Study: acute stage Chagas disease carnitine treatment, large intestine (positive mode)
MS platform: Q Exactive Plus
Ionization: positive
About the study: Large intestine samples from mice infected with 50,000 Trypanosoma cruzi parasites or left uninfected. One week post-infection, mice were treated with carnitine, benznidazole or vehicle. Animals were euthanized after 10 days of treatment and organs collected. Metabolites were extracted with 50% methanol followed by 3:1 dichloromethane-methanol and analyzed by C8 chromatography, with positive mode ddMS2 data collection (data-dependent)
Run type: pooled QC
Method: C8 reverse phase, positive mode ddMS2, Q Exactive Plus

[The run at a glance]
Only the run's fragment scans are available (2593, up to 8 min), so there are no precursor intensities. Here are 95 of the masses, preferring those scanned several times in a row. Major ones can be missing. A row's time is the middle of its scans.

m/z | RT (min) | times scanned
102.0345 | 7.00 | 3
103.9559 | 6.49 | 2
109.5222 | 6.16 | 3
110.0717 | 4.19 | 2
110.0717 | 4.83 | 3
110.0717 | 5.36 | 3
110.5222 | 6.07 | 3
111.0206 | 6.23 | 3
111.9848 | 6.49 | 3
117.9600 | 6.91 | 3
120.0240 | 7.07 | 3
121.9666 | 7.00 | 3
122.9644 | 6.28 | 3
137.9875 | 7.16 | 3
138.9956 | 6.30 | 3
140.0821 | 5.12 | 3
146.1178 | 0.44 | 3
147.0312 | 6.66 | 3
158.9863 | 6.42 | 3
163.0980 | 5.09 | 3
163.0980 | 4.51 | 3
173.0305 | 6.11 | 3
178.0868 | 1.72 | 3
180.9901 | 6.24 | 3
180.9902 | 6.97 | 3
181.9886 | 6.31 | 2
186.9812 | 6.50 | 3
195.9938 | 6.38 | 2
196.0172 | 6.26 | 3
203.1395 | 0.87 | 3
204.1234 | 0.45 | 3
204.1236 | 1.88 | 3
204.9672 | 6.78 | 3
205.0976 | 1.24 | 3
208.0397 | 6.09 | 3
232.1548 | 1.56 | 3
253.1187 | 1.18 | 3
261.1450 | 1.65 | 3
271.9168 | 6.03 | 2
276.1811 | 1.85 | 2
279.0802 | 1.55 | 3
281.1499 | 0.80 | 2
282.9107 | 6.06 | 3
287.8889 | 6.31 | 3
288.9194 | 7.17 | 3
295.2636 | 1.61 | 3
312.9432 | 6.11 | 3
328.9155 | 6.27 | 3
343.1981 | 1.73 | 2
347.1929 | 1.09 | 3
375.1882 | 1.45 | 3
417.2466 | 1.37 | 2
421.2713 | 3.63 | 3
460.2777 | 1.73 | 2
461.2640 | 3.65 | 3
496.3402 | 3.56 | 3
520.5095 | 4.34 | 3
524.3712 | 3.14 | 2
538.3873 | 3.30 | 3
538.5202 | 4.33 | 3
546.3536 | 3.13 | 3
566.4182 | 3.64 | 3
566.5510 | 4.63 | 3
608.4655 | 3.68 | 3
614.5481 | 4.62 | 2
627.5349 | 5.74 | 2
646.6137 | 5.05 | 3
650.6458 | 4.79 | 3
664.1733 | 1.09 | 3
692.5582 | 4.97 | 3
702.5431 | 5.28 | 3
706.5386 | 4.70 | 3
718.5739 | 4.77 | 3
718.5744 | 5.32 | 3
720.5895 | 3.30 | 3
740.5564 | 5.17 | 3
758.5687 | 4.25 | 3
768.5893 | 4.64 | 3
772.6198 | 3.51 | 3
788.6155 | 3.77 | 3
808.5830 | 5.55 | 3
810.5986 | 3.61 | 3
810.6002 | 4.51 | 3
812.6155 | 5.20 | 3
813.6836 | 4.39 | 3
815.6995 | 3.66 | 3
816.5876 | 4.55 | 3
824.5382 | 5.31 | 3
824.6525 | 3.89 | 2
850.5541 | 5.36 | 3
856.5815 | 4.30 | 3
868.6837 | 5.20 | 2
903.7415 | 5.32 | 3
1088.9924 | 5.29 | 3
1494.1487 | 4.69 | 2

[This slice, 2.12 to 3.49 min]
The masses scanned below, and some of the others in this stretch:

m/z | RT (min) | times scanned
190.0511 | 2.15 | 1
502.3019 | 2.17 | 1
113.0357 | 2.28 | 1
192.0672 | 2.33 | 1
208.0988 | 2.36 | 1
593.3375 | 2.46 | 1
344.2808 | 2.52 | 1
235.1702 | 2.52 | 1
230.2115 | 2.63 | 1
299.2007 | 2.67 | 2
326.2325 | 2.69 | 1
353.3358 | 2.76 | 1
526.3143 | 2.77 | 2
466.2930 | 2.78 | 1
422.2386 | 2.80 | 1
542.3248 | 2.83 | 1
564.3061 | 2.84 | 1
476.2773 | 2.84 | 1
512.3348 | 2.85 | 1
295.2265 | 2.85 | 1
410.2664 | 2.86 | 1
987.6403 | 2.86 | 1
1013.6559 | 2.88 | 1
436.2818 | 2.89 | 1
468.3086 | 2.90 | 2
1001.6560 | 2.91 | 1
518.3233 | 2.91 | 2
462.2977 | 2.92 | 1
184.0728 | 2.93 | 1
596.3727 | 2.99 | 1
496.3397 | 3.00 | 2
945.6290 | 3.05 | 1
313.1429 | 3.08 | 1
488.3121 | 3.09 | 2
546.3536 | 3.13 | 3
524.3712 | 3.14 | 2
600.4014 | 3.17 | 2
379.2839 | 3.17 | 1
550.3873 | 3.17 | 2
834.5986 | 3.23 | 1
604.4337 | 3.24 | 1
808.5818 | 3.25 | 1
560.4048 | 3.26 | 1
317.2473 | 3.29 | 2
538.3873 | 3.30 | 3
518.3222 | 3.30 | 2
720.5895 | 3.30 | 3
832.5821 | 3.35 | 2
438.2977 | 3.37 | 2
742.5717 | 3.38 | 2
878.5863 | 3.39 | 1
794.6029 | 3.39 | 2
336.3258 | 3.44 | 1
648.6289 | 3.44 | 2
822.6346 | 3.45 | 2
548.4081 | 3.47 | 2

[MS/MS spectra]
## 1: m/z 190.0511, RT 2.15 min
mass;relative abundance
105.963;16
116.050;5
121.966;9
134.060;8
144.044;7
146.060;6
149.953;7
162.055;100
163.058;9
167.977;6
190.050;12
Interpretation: [M+H]+ of C10H7NO3, probably Kynurenic acid, O=C(O)c1cc(=O)c2ccccc2[nH]1. Likely class: Quinolines and derivatives.
Possible structures for C10H7NO3 [M+H]+ (probability): Kynurenic acid, O=C(O)c1cc(=O)c2ccccc2[nH]1: 0.78 | none of these: 0.22
Fragment ions: m/z 190.050 C10H8NO3+ precursor | m/z 162.055 C9H8NO2+ | m/z 146.060 C9H8NO+ | m/z 144.044 C9H6NO+ | m/z 134.060 C8H8NO+ | m/z 116.050 C8H6N+

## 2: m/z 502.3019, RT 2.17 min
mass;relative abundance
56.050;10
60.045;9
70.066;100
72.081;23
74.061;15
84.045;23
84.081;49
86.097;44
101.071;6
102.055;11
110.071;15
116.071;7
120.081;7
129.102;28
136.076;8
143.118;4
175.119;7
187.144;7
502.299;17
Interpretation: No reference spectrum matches. Formula: undetermined. Low-mass fragments fit 120.081 C8H10N+, 116.071 C5H10NO2+, 110.071 C5H8N3+, 102.055 C4H8NO2+, 101.071 C4H9N2O+, 86.097 C5H12N+, 84.081 C5H10N+, 84.045 C4H6NO+, 74.061 C3H8NO+, 72.081 C4H10N+, 70.066 C4H8N+, 60.045 C2H6NO+, 56.050 C3H6N+.

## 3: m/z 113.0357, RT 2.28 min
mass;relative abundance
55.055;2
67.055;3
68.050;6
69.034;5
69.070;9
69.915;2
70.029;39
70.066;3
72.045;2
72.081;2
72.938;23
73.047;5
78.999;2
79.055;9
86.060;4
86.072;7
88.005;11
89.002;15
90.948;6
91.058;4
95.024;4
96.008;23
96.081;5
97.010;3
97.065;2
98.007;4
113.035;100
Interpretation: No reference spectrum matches. Formula: undetermined. Mass differences fit NH3 to 96.008, H2O to 95.024, HNCO to 70.029. Low-mass fragments fit 96.008 C4H2NO2+, 95.024 C4H3N2O+, 70.029 C3H4NO+, 69.034 C4H5O+.

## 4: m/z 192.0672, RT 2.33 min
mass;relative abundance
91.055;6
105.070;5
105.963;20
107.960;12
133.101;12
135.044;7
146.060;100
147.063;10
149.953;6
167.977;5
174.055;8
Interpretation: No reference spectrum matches. Formula: undetermined. Low-mass fragments fit 91.055 C7H7+.

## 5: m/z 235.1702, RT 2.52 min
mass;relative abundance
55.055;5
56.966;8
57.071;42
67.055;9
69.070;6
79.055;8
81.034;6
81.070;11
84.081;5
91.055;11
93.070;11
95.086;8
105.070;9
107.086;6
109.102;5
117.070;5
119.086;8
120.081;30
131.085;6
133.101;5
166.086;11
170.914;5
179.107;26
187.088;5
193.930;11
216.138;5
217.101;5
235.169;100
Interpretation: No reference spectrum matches. Formula: undetermined. Low-mass fragments fit 133.101 C10H13+, 131.085 C10H11+, 119.086 C9H11+, 117.070 C9H9+, 109.102 C8H13+, 107.086 C8H11+, 105.070 C8H9+, 95.086 C7H11+, 93.070 C7H9+, 91.055 C7H7+, 84.081 C5H10N+, 81.070 C6H9+, 81.034 C5H5O+, 79.055 C6H7+, 69.070 C5H9+, 67.055 C5H7+, 57.071 C4H9+, 55.055 C4H7+.

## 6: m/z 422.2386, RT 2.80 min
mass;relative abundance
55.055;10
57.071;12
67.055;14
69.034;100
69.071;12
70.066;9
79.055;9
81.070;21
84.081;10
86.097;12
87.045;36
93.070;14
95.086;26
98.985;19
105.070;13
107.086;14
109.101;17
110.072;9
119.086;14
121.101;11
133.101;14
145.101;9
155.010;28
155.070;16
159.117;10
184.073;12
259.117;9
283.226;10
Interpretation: Tentative composition C19H36NO9+. Another ion of the same compound would help confirm this.
Fragment ions: m/z 259.117 C12H19O6+ | m/z 159.117 C12H15+ | m/z 155.070 C8H11O3+ | m/z 145.101 C11H13+ | m/z 133.101 C10H13+ | m/z 121.101 C9H13+ | m/z 119.086 C9H11+ | m/z 109.101 C8H13+ | m/z 107.086 C8H11+ | m/z 105.070 C8H9+ | m/z 95.086 C7H11+ | m/z 93.070 C7H9+ | m/z 87.045 C4H7O2+ | m/z 81.070 C6H9+ | m/z 79.055 C6H7+ | m/z 69.071 C5H9+ | m/z 69.034 C4H5O+ | m/z 67.055 C5H7+ | m/z 57.071 C4H9+ | m/z 55.055 C4H7+

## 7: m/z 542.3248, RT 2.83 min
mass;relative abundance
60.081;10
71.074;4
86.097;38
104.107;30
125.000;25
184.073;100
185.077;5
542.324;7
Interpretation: Tentative composition C26H50NNaO7P+. Another ion of the same compound would help confirm this.
Fragment ions: m/z 542.324 C26H50NNaO7P+ precursor | m/z 104.107 C5H14NO+ | m/z 86.097 C5H12N+ | m/z 60.081 C3H10N+

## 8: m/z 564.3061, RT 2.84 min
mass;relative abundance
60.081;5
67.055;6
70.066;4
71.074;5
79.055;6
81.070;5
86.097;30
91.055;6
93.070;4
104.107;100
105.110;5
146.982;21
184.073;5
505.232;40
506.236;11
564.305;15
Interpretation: A weak lead: LPC 20:5, C28H48NO7P, [M+Na]+.
Fragment ions: m/z 564.305 C28H48NNaO7P+ precursor | m/z 505.232 C25H39NaO7P+ | m/z 146.982 C2H5NaO4P+ | m/z 104.107 C5H14NO+ | m/z 93.070 C7H9+ | m/z 91.055 C7H7+ | m/z 86.097 C5H12N+ | m/z 81.070 C6H9+ | m/z 79.055 C6H7+ | m/z 70.066 C4H8N+ | m/z 67.055 C5H7+ | m/z 60.081 C3H10N+

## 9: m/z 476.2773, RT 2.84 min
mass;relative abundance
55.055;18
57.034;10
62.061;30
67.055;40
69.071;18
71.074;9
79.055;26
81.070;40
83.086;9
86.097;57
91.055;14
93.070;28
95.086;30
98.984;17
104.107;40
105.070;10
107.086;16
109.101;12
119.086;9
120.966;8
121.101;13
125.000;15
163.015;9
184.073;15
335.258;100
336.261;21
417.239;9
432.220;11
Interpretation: Tentative composition C21H44NNaO7P+. Another ion of the same compound would help confirm this.
Fragment ions: m/z 417.239 C19H39NaO6P+ | m/z 335.258 C19H36NaO3+ | m/z 121.101 C9H13+ | m/z 119.086 C9H11+ | m/z 109.101 C8H13+ | m/z 107.086 C8H11+ | m/z 105.070 C8H9+ | m/z 104.107 C5H14NO+ | m/z 95.086 C7H11+ | m/z 93.070 C7H9+ | m/z 91.055 C7H7+ | m/z 86.097 C5H12N+ | m/z 83.086 C6H11+ | m/z 81.070 C6H9+ | m/z 79.055 C6H7+ | m/z 69.071 C5H9+ | m/z 67.055 C5H7+ | m/z 62.061 C2H8NO+ | m/z 57.034 C3H5O+ | m/z 55.055 C4H7+

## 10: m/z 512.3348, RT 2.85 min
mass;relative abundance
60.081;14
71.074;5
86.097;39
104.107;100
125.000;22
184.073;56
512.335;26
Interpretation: A weak lead: LPC 16:0;O, C24H50NO8P, [M+H]+.
Fragment ions: m/z 512.335 C24H51NO8P+ precursor | m/z 184.073 C5H15NO4P+ | m/z 125.000 C2H6O4P+ | m/z 104.107 C5H14NO+ | m/z 86.097 C5H12N+ | m/z 60.081 C3H10N+

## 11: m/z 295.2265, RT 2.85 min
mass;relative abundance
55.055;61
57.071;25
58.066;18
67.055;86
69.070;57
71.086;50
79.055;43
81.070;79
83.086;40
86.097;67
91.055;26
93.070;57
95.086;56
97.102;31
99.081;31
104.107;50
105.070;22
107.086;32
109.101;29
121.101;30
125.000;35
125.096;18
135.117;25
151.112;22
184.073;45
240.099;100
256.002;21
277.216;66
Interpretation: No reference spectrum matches. Formula: undetermined. Mass differences fit H2O to 277.216. Low-mass fragments fit 135.117 C10H15+, 121.101 C9H13+, 109.101 C8H13+, 107.086 C8H11+, 105.070 C8H9+, 104.107 C5H14NO+, 99.081 C6H11O+, 97.102 C7H13+, 95.086 C7H11+, 93.070 C7H9+, 91.055 C7H7+, 86.097 C5H12N+, 83.086 C6H11+, 81.070 C6H9+, 79.055 C6H7+, 71.086 C5H11+, 69.070 C5H9+, 67.055 C5H7+, 58.066 C3H8N+, 57.071 C4H9+, 55.055 C4H7+.

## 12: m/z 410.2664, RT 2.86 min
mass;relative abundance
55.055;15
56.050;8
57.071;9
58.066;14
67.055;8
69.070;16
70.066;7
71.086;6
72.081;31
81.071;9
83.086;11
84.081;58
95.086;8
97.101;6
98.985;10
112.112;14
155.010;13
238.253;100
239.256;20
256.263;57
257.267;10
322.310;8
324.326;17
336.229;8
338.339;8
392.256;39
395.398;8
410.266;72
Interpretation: Probably LPE O-14:1, C19H40NO6P, as [M+H]+.
Fragment ions: m/z 410.266 C19H41NO6P+ precursor | m/z 392.256 C19H39NO5P+ | m/z 336.229 C16H35NO4P+ | m/z 256.263 C16H34NO+ | m/z 238.253 C16H32N+ | m/z 155.010 C3H8O5P+ | m/z 112.112 C7H14N+ | m/z 98.985 H4O4P+ | m/z 97.101 C7H13+ | m/z 95.086 C7H11+ | m/z 84.081 C5H10N+ | m/z 83.086 C6H11+ | m/z 81.071 C6H9+ | m/z 72.081 C4H10N+ | m/z 71.086 C5H11+ | m/z 70.066 C4H8N+ | m/z 69.070 C5H9+ | m/z 67.055 C5H7+ | m/z 58.066 C3H8N+ | m/z 57.071 C4H9+ | m/z 56.050 C3H6N+ | m/z 55.055 C4H7+

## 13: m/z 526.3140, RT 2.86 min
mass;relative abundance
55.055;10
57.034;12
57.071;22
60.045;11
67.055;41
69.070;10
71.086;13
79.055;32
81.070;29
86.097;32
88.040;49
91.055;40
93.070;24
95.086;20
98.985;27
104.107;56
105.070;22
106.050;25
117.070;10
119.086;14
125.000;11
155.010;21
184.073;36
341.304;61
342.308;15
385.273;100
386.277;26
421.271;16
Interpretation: A weak lead: LPS 18:0, C24H48NO9P, [M+H]+.
Fragment ions: m/z 421.271 C21H42O6P+ | m/z 385.273 C18H42O6P+ | m/z 341.304 C21H41O3+ | m/z 184.073 C5H15NO4P+ | m/z 155.010 C3H8O5P+ | m/z 125.000 C2H6O4P+ | m/z 119.086 C9H11+ | m/z 117.070 C9H9+ | m/z 106.050 C3H8NO3+ | m/z 105.070 C8H9+ | m/z 104.107 C5H14NO+ | m/z 98.985 H4O4P+ | m/z 95.086 C7H11+ | m/z 93.070 C7H9+ | m/z 91.055 C7H7+ | m/z 88.040 C3H6NO2+ | m/z 86.097 C5H12N+ | m/z 81.070 C6H9+ | m/z 79.055 C6H7+ | m/z 71.086 C5H11+ | m/z 69.070 C5H9+ | m/z 67.055 C5H7+ | m/z 60.045 C2H6NO+ | m/z 57.071 C4H9+ | m/z 57.034 C3H5O+ | m/z 55.055 C4H7+

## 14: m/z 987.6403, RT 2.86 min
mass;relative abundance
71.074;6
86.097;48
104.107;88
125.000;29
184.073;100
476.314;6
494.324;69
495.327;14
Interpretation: Tentative composition C48H97N2O14P2+. Likely class: Glycerophospholipids.
Fragment ions: m/z 476.314 C24H47NO6P+ | m/z 184.073 C5H15NO4P+ | m/z 125.000 C2H6O4P+ | m/z 104.107 C5H14NO+ | m/z 86.097 C5H12N+

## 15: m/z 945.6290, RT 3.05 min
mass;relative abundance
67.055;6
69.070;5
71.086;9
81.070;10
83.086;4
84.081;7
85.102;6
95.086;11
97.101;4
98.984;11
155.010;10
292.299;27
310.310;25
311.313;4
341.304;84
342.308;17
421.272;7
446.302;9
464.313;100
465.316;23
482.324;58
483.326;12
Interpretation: Tentative composition C46H95N2O13P2+. Another ion of the same compound would help confirm this.
Fragment ions: m/z 464.313 C23H47NO6P+ | m/z 310.310 C20H40NO+ | m/z 155.010 C3H8O5P+ | m/z 98.984 H4O4P+ | m/z 97.101 C7H13+ | m/z 95.086 C7H11+ | m/z 85.102 C6H13+ | m/z 84.081 C5H10N+ | m/z 83.086 C6H11+ | m/z 81.070 C6H9+ | m/z 71.086 C5H11+ | m/z 69.070 C5H9+ | m/z 67.055 C5H7+

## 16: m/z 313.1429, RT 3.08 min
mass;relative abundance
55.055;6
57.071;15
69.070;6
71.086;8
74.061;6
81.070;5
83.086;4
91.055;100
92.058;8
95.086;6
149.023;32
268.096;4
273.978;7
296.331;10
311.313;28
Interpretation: [M+H]+ of C19H20O4; probably Benzyl butyl phthalate, CCCCOC(=O)c1ccccc1C(=O)OCc1ccccc1 or a near isomer. Likely class: Benzene and substituted derivatives.
Fragment ions: m/z 149.023 C8H5O3+ | m/z 95.086 C7H11+ | m/z 91.055 C7H7+ | m/z 83.086 C6H11+ | m/z 81.070 C6H9+ | m/z 71.086 C5H11+ | m/z 69.070 C5H9+ | m/z 57.071 C4H9+ | m/z 55.055 C4H7+

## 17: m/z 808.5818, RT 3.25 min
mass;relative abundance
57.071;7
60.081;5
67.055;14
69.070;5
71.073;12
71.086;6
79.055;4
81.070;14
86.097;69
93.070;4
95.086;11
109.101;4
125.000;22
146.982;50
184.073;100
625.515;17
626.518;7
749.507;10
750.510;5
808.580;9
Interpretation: Tentative composition C44H84NNaO8P+. Likely class: Glycerophospholipids.
Fragment ions: m/z 808.580 C44H84NNaO8P+ precursor | m/z 146.982 C2H5NaO4P+ | m/z 109.101 C8H13+ | m/z 95.086 C7H11+ | m/z 93.070 C7H9+ | m/z 86.097 C5H12N+ | m/z 81.070 C6H9+ | m/z 79.055 C6H7+ | m/z 71.086 C5H11+ | m/z 69.070 C5H9+ | m/z 67.055 C5H7+ | m/z 60.081 C3H10N+ | m/z 57.071 C4H9+

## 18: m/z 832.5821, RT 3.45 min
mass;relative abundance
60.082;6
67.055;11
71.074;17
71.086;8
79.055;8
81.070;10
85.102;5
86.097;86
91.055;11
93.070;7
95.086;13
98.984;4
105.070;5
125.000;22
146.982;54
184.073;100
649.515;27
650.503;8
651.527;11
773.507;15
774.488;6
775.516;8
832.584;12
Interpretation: Tentative composition C46H84NNaO8P+. Likely class: Glycerophospholipids.
Fragment ions: m/z 832.584 C46H84NNaO8P+ precursor | m/z 146.982 C2H5NaO4P+ | m/z 105.070 C8H9+ | m/z 95.086 C7H11+ | m/z 93.070 C7H9+ | m/z 91.055 C7H7+ | m/z 86.097 C5H12N+ | m/z 85.102 C6H13+ | m/z 81.070 C6H9+ | m/z 79.055 C6H7+ | m/z 71.086 C5H11+ | m/z 67.055 C5H7+ | m/z 60.082 C3H10N+

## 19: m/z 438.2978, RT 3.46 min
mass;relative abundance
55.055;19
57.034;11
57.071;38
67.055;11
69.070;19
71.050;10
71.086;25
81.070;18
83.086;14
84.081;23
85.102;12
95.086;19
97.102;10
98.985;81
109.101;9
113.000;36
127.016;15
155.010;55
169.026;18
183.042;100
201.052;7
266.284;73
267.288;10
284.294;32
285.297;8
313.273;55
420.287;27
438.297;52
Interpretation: Ion C21H45NO6P+, likely [M+H]+ of C21H44NO6P; structure open. Likely class: Glycerophospholipids.
Fragment ions: m/z 438.297 C21H45NO6P+ precursor | m/z 420.287 C21H43NO5P+ | m/z 313.273 C19H37O3+ | m/z 266.284 C18H36N+ | m/z 183.042 C5H12O5P+ | m/z 169.026 C4H10O5P+ | m/z 155.010 C3H8O5P+ | m/z 127.016 C2H8O4P+ | m/z 113.000 CH6O4P+ | m/z 109.101 C8H13+ | m/z 98.985 H4O4P+ | m/z 97.102 C7H13+ | m/z 95.086 C7H11+ | m/z 85.102 C6H13+ | m/z 84.081 C5H10N+ | m/z 83.086 C6H11+ | m/z 81.070 C6H9+ | m/z 71.086 C5H11+ | m/z 71.050 C4H7O+ | m/z 69.070 C5H9+ | m/z 67.055 C5H7+ | m/z 57.071 C4H9+ | m/z 57.034 C3H5O+ | m/z 55.055 C4H7+

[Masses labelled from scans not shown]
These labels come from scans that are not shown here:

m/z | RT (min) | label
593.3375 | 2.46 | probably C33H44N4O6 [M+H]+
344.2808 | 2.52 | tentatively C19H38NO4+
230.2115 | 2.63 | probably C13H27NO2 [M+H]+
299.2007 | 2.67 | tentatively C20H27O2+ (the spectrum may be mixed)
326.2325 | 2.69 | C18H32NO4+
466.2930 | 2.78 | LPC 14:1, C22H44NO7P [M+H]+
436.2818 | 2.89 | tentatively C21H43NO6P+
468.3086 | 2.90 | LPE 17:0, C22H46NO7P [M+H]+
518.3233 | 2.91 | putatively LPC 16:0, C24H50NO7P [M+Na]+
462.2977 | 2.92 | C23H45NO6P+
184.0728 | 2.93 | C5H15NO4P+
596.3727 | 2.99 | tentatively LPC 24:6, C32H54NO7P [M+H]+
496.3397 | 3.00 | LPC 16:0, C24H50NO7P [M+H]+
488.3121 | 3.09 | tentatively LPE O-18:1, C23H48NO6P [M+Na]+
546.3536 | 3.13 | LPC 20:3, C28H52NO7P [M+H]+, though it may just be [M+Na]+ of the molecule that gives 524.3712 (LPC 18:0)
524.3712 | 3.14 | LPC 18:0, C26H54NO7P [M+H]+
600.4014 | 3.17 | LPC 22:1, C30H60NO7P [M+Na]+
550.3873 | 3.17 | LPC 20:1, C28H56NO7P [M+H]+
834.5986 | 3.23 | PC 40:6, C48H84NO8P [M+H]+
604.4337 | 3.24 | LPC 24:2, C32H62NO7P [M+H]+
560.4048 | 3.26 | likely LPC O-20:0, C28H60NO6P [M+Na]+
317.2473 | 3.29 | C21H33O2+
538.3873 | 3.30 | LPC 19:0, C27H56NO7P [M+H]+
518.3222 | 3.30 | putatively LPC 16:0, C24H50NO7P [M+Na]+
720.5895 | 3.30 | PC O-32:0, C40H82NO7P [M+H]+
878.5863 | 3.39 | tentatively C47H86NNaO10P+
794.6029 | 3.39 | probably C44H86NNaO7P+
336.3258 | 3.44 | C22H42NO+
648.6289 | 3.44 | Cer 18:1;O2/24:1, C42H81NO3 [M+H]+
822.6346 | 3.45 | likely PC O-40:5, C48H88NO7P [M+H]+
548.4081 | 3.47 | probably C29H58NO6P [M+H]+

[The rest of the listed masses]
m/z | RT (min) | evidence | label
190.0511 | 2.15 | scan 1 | likely Kynurenic acid, C10H7NO3 [M+H]+
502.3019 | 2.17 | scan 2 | no label
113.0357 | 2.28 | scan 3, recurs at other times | no label (perhaps background, or a peak's tail)
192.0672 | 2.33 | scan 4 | no label
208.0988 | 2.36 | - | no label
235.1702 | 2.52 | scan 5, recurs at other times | no label (perhaps background, or a peak's tail)
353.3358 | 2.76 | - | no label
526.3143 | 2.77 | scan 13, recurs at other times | tentatively LPS 18:0, C24H48NO9P [M+H]+ (perhaps background, or a peak's tail)
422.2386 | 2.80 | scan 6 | tentatively C19H36NO9+
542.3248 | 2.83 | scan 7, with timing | tentatively C26H50NNaO7P+, though it may just be [M+H]+ of the molecule that gives 564.3061 (tentatively LPC 20:5)
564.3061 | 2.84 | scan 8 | tentatively LPC 20:5, C28H48NO7P [M+Na]+
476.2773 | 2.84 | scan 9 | tentatively C21H44NNaO7P+
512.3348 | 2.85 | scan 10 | tentatively LPC 16:0;O, C24H50NO8P [M+H]+
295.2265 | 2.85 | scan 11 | no label
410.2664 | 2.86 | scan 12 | likely LPE O-14:1, C19H40NO6P [M+H]+
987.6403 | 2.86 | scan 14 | tentatively C48H97N2O14P2+
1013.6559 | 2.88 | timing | probably [2M+Na]+ of the molecule that gives 518.3233 (putatively LPC 16:0)
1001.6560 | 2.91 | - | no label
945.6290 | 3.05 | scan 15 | tentatively C46H95N2O13P2+
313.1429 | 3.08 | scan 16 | likely Benzyl butyl phthalate or an isomer, C19H20O4 [M+H]+, usually a lab contaminant
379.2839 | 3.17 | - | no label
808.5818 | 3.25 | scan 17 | tentatively C44H84NNaO8P+
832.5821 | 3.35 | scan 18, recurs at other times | tentatively C46H84NNaO8P+ (perhaps background, or a peak's tail)
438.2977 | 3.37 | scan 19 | probably C21H44NO6P [M+H]+
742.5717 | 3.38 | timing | probably [M+Na]+ of the molecule that gives 720.5895 (PC O-32:0)

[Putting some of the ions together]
- At 2.91 min, 2 masses probably come from one molecule, putatively LPC 16:0 (C24H50NO7P): 518.3233 [M+Na]+ and 1013.6559 [2M+Na]+.
- At 3.30 min, 2 masses probably come from one molecule, PC O-32:0 (C40H82NO7P): 720.5895 [M+H]+ and 742.5717 [M+Na]+.